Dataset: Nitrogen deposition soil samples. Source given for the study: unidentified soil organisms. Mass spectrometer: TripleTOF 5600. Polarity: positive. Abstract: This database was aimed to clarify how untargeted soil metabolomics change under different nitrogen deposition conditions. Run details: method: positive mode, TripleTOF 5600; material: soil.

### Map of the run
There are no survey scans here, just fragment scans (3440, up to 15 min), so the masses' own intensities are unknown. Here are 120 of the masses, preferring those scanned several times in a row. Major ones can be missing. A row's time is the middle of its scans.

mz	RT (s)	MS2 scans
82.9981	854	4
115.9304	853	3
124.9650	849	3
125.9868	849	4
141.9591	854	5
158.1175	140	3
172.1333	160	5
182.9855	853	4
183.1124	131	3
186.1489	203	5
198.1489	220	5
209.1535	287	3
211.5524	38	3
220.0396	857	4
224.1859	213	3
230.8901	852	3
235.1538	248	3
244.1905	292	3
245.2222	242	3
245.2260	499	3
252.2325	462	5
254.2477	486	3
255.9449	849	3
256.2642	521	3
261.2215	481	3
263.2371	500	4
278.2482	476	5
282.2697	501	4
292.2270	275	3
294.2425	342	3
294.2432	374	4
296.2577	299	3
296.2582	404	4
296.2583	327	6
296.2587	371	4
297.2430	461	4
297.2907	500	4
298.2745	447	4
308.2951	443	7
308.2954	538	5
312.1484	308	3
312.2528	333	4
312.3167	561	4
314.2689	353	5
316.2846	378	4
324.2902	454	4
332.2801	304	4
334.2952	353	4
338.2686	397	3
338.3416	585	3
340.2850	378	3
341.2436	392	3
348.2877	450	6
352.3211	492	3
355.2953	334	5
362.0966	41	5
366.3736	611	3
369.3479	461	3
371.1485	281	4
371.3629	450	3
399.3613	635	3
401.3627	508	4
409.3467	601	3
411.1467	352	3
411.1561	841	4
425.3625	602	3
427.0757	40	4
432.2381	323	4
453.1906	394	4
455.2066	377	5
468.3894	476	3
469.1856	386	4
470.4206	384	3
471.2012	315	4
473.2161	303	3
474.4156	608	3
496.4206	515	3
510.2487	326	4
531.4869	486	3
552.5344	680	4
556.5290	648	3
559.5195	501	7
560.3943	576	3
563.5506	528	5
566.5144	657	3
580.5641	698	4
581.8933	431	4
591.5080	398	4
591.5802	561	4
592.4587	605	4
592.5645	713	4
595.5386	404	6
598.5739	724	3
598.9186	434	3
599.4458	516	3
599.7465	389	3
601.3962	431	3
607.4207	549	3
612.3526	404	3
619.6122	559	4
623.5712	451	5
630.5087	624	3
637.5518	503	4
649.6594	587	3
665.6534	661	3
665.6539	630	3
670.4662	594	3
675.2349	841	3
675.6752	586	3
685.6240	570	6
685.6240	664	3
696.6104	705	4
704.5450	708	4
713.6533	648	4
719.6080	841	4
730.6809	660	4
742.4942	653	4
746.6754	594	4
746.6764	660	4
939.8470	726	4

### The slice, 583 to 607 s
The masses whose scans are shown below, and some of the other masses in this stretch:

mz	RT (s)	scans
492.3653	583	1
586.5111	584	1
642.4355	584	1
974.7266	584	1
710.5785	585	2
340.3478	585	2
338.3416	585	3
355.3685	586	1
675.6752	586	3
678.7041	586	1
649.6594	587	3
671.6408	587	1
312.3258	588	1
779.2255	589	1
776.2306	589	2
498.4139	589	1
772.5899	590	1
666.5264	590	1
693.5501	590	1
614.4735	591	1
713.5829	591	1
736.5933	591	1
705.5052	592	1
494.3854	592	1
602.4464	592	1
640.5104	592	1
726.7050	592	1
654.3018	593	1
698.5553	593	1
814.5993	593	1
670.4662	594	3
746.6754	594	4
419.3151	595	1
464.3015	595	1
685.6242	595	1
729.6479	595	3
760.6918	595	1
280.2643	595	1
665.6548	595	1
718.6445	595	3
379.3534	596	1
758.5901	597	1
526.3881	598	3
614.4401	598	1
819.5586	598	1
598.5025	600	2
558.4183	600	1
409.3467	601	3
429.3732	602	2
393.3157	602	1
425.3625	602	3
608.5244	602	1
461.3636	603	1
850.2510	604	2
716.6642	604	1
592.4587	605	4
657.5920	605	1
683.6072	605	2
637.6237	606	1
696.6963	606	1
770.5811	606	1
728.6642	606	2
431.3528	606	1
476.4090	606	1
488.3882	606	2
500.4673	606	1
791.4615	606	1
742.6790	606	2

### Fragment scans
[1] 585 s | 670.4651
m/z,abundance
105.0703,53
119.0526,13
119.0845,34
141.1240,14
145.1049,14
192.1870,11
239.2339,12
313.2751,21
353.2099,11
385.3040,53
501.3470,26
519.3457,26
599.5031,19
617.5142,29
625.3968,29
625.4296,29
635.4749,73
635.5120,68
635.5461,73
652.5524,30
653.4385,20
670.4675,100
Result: Best ion formula, uncertain: C40H64NO7+. This scan alone may not settle the call.

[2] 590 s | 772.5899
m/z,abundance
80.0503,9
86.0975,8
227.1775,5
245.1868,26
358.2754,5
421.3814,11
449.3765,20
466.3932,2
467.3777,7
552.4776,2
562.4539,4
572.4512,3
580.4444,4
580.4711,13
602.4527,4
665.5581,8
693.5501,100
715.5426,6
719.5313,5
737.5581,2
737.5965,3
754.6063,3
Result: Small ions: 86.0975 C5H12N+, 80.0503 C5H6N+.

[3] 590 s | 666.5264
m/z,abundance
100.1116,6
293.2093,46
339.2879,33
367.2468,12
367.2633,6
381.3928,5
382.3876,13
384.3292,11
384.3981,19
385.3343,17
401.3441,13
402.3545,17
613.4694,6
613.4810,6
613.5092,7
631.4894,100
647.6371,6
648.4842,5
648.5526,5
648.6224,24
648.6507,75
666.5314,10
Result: Best ion formula, uncertain: C39H72NO7+. (p = 0.71).
Fragment ions: 293.2093 C18H29O3+ | 339.2879 C21H39O3+ | 367.2468 C21H35O5+ | 401.3441 C27H45O2+ | 402.3545 C23H48NO4+ | 613.4810 C39H65O5+ loss of 2 H2O + NH3 | 613.5092 C36H69O7+ loss of C3H3N | 631.4894 C39H67O6+ loss of H2O + NH3 | 666.5314 C39H72NO7+ (precursor)

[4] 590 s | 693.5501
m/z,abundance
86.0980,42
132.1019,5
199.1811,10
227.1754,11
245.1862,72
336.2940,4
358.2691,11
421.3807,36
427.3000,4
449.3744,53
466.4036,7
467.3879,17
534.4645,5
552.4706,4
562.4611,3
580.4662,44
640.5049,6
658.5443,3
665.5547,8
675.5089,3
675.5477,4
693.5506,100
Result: Best ion formula, uncertain: C39H73N4O6+. (p = 0.68).
Fragment ions: 132.1019 C6H14NO2+ | 199.1811 C11H23N2O+ | 227.1754 C12H23N2O2+ | 245.1862 C12H25N2O3+ | 358.2691 C18H36N3O4+ | 421.3807 C26H49N2O2+ | 449.3744 C27H49N2O3+ | 466.4036 C27H52N3O3+ | 467.3879 C27H51N2O4+ | 552.4706 C32H62N3O4+ | 580.4662 C33H62N3O5+ | 640.5049 C39H66N3O4+ loss of 2 H2O + NH3 | 665.5547 C38H73N4O5+ loss of CO | 675.5477 C39H71N4O5+ loss of H2O | 693.5506 C39H73N4O6+ (precursor)

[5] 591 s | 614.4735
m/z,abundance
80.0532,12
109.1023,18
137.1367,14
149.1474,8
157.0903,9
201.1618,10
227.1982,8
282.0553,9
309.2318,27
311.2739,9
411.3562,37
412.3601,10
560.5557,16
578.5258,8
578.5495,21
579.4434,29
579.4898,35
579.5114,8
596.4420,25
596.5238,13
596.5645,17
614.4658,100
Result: Small ions: 109.1023 C8H13+.

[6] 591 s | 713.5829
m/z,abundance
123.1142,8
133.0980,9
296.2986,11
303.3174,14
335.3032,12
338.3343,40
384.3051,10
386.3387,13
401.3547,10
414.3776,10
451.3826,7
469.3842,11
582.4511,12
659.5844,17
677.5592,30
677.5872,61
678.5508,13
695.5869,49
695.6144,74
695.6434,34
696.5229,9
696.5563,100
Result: Precursor loses NH3 to 696.5563, H2O + NH3 to 678.5508, 2 H2O to 677.5592.

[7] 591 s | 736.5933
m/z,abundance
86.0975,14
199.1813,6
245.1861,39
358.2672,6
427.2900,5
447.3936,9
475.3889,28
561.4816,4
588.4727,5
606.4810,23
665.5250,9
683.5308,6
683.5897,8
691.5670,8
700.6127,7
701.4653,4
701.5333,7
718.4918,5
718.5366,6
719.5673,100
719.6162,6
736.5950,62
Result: Formula only (level 4): C44H79N3O4, [M+Na]+.
Fragment ions: 86.0975 C5H12N+ | 199.1813 C11H23N2O+ | 427.2900 C24H40N2NaO3+ | 561.4816 C34H66NaO4+ | 606.4810 C38H65NNaO3+ | 665.5250 C40H70N2NaO4+ loss of C4H9N | 719.5673 C44H76N2NaO4+ loss of NH3 | 736.5950 C44H79N3NaO4+ (precursor)

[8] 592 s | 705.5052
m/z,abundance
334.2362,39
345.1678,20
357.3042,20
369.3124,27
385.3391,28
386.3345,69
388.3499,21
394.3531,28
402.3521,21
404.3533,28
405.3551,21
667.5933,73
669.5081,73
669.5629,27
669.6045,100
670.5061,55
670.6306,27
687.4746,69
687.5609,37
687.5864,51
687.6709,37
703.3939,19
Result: Not annotated.

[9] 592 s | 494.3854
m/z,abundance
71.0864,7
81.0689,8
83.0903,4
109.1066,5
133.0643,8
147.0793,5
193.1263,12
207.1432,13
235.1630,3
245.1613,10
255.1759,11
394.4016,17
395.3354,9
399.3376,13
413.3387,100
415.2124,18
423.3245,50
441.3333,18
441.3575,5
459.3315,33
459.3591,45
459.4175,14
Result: Best ion formula, uncertain: C29H52NO5+. This scan alone may not settle the call. (p = 0.79).
Fragment ions: 71.0864 C5H11+ | 81.0689 C6H9+ | 133.0643 C9H9O+ | 147.0793 C10H11O+ | 255.1759 C18H23O+ | 394.4016 C26H52NO+ loss of C3O4 | 413.3387 C28H45O2+ | 423.3245 C29H43O2+ | 441.3333 C29H45O3+ loss of 2 H2O + NH3 | 441.3575 C26H49O5+ loss of C3H3N

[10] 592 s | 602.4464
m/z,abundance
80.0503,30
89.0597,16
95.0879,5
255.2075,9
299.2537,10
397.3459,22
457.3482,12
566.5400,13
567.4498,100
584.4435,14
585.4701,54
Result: Small ions: 89.0597 C4H9O2+, 80.0503 C5H6N+. Possible markers: 89.0597 (polyethylene glycol unit).

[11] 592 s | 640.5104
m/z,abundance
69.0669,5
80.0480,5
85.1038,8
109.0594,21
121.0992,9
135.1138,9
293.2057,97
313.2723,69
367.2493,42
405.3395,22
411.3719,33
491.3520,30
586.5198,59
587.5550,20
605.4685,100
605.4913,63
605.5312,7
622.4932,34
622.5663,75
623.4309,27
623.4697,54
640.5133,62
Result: The ion is C37H70NO7+. This scan alone may not settle the call.

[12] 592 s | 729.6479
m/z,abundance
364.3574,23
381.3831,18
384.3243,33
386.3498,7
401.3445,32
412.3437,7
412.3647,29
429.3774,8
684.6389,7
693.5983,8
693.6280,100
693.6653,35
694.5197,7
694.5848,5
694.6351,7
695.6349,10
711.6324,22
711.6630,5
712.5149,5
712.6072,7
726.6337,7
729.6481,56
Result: Best ion formula, uncertain: C46H85N2O4+. This scan alone may not settle the call. (p = 0.70).
Fragment ions: 364.3574 C24H46NO+ | 381.3831 C24H49N2O+ | 384.3243 C26H42NO+ | 401.3445 C27H45O2+ | 412.3437 C24H46NO4+ | 693.6280 C46H81N2O2+ loss of 2 H2O | 729.6481 C46H85N2O4+ (precursor)

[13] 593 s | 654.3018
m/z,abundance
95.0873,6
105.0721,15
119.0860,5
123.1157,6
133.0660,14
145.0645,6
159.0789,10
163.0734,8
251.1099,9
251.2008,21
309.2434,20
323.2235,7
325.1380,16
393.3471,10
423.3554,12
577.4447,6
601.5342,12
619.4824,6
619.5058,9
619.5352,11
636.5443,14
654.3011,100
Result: Small ions: 119.0860 C9H11+.

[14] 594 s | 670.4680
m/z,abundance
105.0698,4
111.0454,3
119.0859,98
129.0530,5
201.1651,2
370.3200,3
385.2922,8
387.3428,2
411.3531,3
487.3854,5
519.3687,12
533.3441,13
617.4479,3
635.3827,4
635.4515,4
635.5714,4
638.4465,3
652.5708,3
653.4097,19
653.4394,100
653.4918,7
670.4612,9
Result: Ion C40H64NO7+, likely [M+NH4]+ of C40H60O7; structure open. This scan alone may not settle the call. (p = 0.73).
Fragment ions: 119.0859 C9H11+ | 385.2922 C22H41O5+ | 519.3687 C31H51O6+ | 533.3441 C31H49O7+ | 653.4394 C40H61O7+ loss of NH3 | 670.4612 C40H64NO7+ (precursor)
Ranked candidates for C40H60O7 [M+NH4]+: CCCCCCCCCCCCCCCCCC(=O)OCC(O)C1OC(c2ccc(C)cc2)OC2COC(c3ccc(C)cc3)OC21: 0.27 | not listed: 0.73

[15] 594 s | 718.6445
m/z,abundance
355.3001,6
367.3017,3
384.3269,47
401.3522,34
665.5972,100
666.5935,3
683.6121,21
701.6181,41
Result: Ion C44H84N3O4+, likely [M+NH4]+ of C44H80N2O4; structure open. (p = 0.72).
Fragment ions: 355.3001 C25H39O+ | 384.3269 C26H42NO+ | 401.3522 C26H45N2O+ | 665.5972 C44H77N2O2+ loss of 2 H2O + NH3 | 683.6121 C44H79N2O3+ loss of H2O + NH3 | 701.6181 C44H81N2O4+ loss of NH3

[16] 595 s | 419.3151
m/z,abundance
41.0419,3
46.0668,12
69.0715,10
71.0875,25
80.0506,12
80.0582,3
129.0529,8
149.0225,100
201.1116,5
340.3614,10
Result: Ion C26H43O4+, likely [M+H]+ of C26H42O4; structure open. (p = 0.87).
Fragment ions: 149.0225 C8H5O3+ | 201.1116 C10H17O4+
Ranked candidates for C26H42O4 [M+H]+: Diisononyl phthalate, CC(C)CCCCCCOC(=O)c1ccccc1C(=O)OCCCCCCC(C)C: 0.15 | Dinonyl phthalate, CCCCCCCCCOC(=O)c1ccccc1C(=O)OCCCCCCCCC: 0.04 | Octyl decyl phthalate, CCCCCCCCCCOC(=O)c1ccccc1C(=O)OCCCCCCCC: 0.04 | Bis(3,5,5-trimethylhexyl) phthalate, CC(CCOC(=O)c1ccccc1C(=O)OCCC(C)CC(C)(C)C)CC(C)(C)C: 0.03 | not listed: 0.74

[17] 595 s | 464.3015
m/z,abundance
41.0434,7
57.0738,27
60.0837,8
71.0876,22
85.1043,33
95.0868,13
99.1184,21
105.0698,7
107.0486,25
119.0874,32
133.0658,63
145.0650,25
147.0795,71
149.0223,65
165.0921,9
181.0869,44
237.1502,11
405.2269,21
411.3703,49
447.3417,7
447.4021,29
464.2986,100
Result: Best ion formula, uncertain: C26H42NO6+. (p = 0.64).
Fragment ions: 95.0868 C7H11+ | 105.0698 C8H9+ | 107.0486 C7H7O+ | 133.0658 C9H9O+ | 145.0650 C10H9O+ | 147.0795 C10H11O+ | 149.0223 C8H5O3+ | 165.0921 C10H13O2+ | 181.0869 C10H13O3+ | 237.1502 C14H21O3+ | 405.2269 C23H33O6+ loss of C3H9N | 464.2986 C26H42NO6+ (precursor)

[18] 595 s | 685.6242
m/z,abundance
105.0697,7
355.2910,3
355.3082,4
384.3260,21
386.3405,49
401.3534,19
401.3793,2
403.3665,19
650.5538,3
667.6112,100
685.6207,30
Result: Ion C44H81N2O3+, likely [M+H]+ of C44H80N2O3; structure open. (p = 0.87). Likely class: Fatty Acyls.
Fragment ions: 105.0697 C8H9+ | 384.3260 C26H42NO+ | 386.3405 C26H44NO+ | 401.3534 C26H45N2O+ | 403.3665 C26H47N2O+ | 667.6112 C44H79N2O2+ loss of H2O | 685.6207 C44H81N2O3+ (precursor)
Ranked candidates for C44H80N2O3 [M+H]+: CCCCCCCCCCCCCCCCCC(=O)NCc1cccc(CNC(=O)CCCCCCCCCCC(O)CCCCCC)c1: 0.23 | CCCCCCCCCCCCCCCCCC(=O)NCc1cccc(CNC(=O)CCCCCCCCCCCCCCCCCO)c1 (in silico): 0.03 | not listed: 0.74

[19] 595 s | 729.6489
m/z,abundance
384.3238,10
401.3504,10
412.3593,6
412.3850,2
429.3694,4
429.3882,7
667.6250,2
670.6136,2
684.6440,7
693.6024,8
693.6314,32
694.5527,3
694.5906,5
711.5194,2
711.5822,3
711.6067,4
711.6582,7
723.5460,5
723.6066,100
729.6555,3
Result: Best ion formula, uncertain: C46H85N2O4+. This scan alone may not settle the call. Much of the strong signal is not assigned to this ion.

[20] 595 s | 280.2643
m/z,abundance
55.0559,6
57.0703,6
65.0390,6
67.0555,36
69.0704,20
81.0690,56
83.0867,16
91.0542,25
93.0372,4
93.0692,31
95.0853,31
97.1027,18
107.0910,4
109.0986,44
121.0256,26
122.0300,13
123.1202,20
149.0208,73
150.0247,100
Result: Best ion formula, uncertain: C18H34NO+. Possibly formed in the source. Much of the strong signal is not assigned to this ion.

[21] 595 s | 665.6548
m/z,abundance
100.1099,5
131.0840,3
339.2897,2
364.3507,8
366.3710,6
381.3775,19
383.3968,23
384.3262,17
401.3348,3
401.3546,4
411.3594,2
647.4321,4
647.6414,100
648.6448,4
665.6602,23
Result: Ion C42H85N2O3+, likely [M+H]+ of C42H84N2O3; structure open. (p = 0.86). Likely class: Fatty Acyls. This scan alone may not settle the call.
Fragment ions: 366.3710 C24H48NO+ | 383.3968 C24H51N2O+ | 647.6414 C42H83N2O2+ loss of H2O | 665.6602 C42H85N2O3+ (precursor)
Ranked candidates for C42H84N2O3 [M+H]+: CCCCCCCCCCCCCCCCCC(=O)NCCCCCCNC(=O)CCCCCCCCCCC(O)CCCCCC (in silico): 0.08 | CCCCCCCCCCCCCCCCCC(=O)NCCCCCCNC(=O)CC(O)CCCCCCCCCCCCCCC (in silico): 0.04 | not listed: 0.88

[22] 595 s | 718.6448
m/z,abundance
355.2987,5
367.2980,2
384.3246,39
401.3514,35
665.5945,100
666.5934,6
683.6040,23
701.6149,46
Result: Ion C44H84N3O4+, likely [M+NH4]+ of C44H80N2O4; structure open. (p = 0.72).
Fragment ions: 401.3514 C26H45N2O+ | 665.5945 C44H77N2O2+ loss of 2 H2O + NH3 | 666.5934 C43H76N3O2+ | 683.6040 C44H79N2O3+ loss of H2O + NH3 | 701.6149 C44H81N2O4+ loss of NH3

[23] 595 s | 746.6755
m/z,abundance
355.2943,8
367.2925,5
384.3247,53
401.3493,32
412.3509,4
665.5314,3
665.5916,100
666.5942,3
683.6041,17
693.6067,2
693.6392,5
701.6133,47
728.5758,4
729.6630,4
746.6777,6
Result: Best ion formula, uncertain: C46H88N3O4+. This ion alone may not settle the call. (p = 0.59).
Fragment ions: 355.2943 C20H39N2O3+ | 367.2925 C21H39N2O3+ | 683.6041 C44H79N2O3+ | 701.6133 C44H81N2O4+ loss of C2H7N | 746.6777 C46H88N3O4+ (precursor)

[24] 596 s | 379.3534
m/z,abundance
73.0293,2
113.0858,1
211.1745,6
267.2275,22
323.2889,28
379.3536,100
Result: Best ion formula, uncertain: C21H43N6+. This scan alone may not settle the call.

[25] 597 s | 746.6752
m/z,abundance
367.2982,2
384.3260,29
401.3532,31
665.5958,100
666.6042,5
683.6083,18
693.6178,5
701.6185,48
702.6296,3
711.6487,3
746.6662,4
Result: Best ion formula, uncertain: C46H88N3O4+. This ion alone may not settle the call. (p = 0.64).
Fragment ions: 384.3260 C26H42NO+ | 401.3532 C26H45N2O+ | 665.5958 C44H77N2O2+ | 683.6083 C44H79N2O3+ | 701.6185 C44H81N2O4+ loss of C2H7N

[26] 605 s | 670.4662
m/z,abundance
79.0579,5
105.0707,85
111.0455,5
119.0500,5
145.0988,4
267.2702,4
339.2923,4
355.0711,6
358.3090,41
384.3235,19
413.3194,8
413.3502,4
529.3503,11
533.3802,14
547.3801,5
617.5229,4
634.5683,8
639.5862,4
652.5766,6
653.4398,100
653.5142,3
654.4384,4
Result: Best ion formula, uncertain: C40H64NO7+. This scan alone may not settle the call. (p = 0.68).
Fragment ions: 105.0707 C8H9+ | 111.0455 C6H7O2+ | 119.0500 C8H7O+ | 267.2702 C18H35O+ | 358.3090 C24H40NO+ | 529.3503 C32H49O6+ | 533.3802 C32H53O6+ | 653.4398 C40H61O7+ loss of NH3

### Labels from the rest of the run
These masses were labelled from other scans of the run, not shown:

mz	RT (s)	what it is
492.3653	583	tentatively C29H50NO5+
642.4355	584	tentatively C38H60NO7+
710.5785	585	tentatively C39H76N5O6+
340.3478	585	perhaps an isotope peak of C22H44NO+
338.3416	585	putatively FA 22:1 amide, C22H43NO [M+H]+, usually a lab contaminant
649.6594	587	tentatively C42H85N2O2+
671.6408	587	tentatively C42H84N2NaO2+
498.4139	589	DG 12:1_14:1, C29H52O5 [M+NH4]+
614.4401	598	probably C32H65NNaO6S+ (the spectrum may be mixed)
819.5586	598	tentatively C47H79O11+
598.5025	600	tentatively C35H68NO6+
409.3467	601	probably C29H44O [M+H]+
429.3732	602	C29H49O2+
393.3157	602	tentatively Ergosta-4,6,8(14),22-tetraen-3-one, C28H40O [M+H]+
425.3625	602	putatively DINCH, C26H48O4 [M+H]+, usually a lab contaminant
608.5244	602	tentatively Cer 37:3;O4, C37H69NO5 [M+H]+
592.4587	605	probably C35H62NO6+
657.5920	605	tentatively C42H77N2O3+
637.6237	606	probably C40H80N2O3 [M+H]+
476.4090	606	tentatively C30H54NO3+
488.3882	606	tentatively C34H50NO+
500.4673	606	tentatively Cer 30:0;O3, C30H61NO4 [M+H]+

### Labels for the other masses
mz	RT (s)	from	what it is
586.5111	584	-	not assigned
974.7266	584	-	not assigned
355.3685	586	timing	probably [M+NH4]+ of the molecule that gives 338.3416 (putatively FA 22:1 amide), usually a lab contaminant
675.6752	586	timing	probably [2M+H]+ of the molecule that gives 338.3416 (putatively FA 22:1 amide), usually a lab contaminant
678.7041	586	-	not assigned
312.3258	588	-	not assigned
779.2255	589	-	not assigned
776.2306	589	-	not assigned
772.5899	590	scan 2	not assigned
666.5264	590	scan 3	tentatively C39H72NO7+
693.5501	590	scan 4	tentatively C39H73N4O6+
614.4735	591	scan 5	not assigned
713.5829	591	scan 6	not assigned
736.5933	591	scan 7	probably C44H79N3O4 [M+Na]+
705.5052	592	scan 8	not assigned
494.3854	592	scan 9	tentatively C29H52NO5+
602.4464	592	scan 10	not assigned
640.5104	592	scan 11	probably C37H70NO7+
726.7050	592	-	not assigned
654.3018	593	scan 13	not assigned
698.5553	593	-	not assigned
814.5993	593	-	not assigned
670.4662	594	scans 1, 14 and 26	probably C40H60O7 [M+NH4]+
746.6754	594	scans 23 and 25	tentatively C46H88N3O4+
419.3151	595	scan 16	probably C26H42O4 [M+H]+
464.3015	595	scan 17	tentatively C26H42NO6+
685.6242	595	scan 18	probably C44H80N2O3 [M+H]+
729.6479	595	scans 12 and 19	tentatively C46H85N2O4+
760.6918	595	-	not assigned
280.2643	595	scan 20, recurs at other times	tentatively C18H34NO+ (the spectrum may be mixed) (perhaps background, or a peak's tail)
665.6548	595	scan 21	probably C42H84N2O3 [M+H]+
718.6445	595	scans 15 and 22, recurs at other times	probably C44H80N2O4 [M+NH4]+ (perhaps background, or a peak's tail)
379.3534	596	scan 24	tentatively C21H43N6+
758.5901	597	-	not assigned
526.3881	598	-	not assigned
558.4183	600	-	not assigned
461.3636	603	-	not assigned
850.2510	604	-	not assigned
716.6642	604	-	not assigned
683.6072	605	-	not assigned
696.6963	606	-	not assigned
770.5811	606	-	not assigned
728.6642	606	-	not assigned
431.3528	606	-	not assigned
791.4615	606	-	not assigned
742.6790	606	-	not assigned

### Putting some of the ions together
- At 585 s, 3 masses probably come from one molecule, putatively FA 22:1 amide (C22H43NO), usually a lab contaminant: 338.3416 [M+H]+, 355.3685 [M+NH4]+ and 675.6752 [2M+H]+.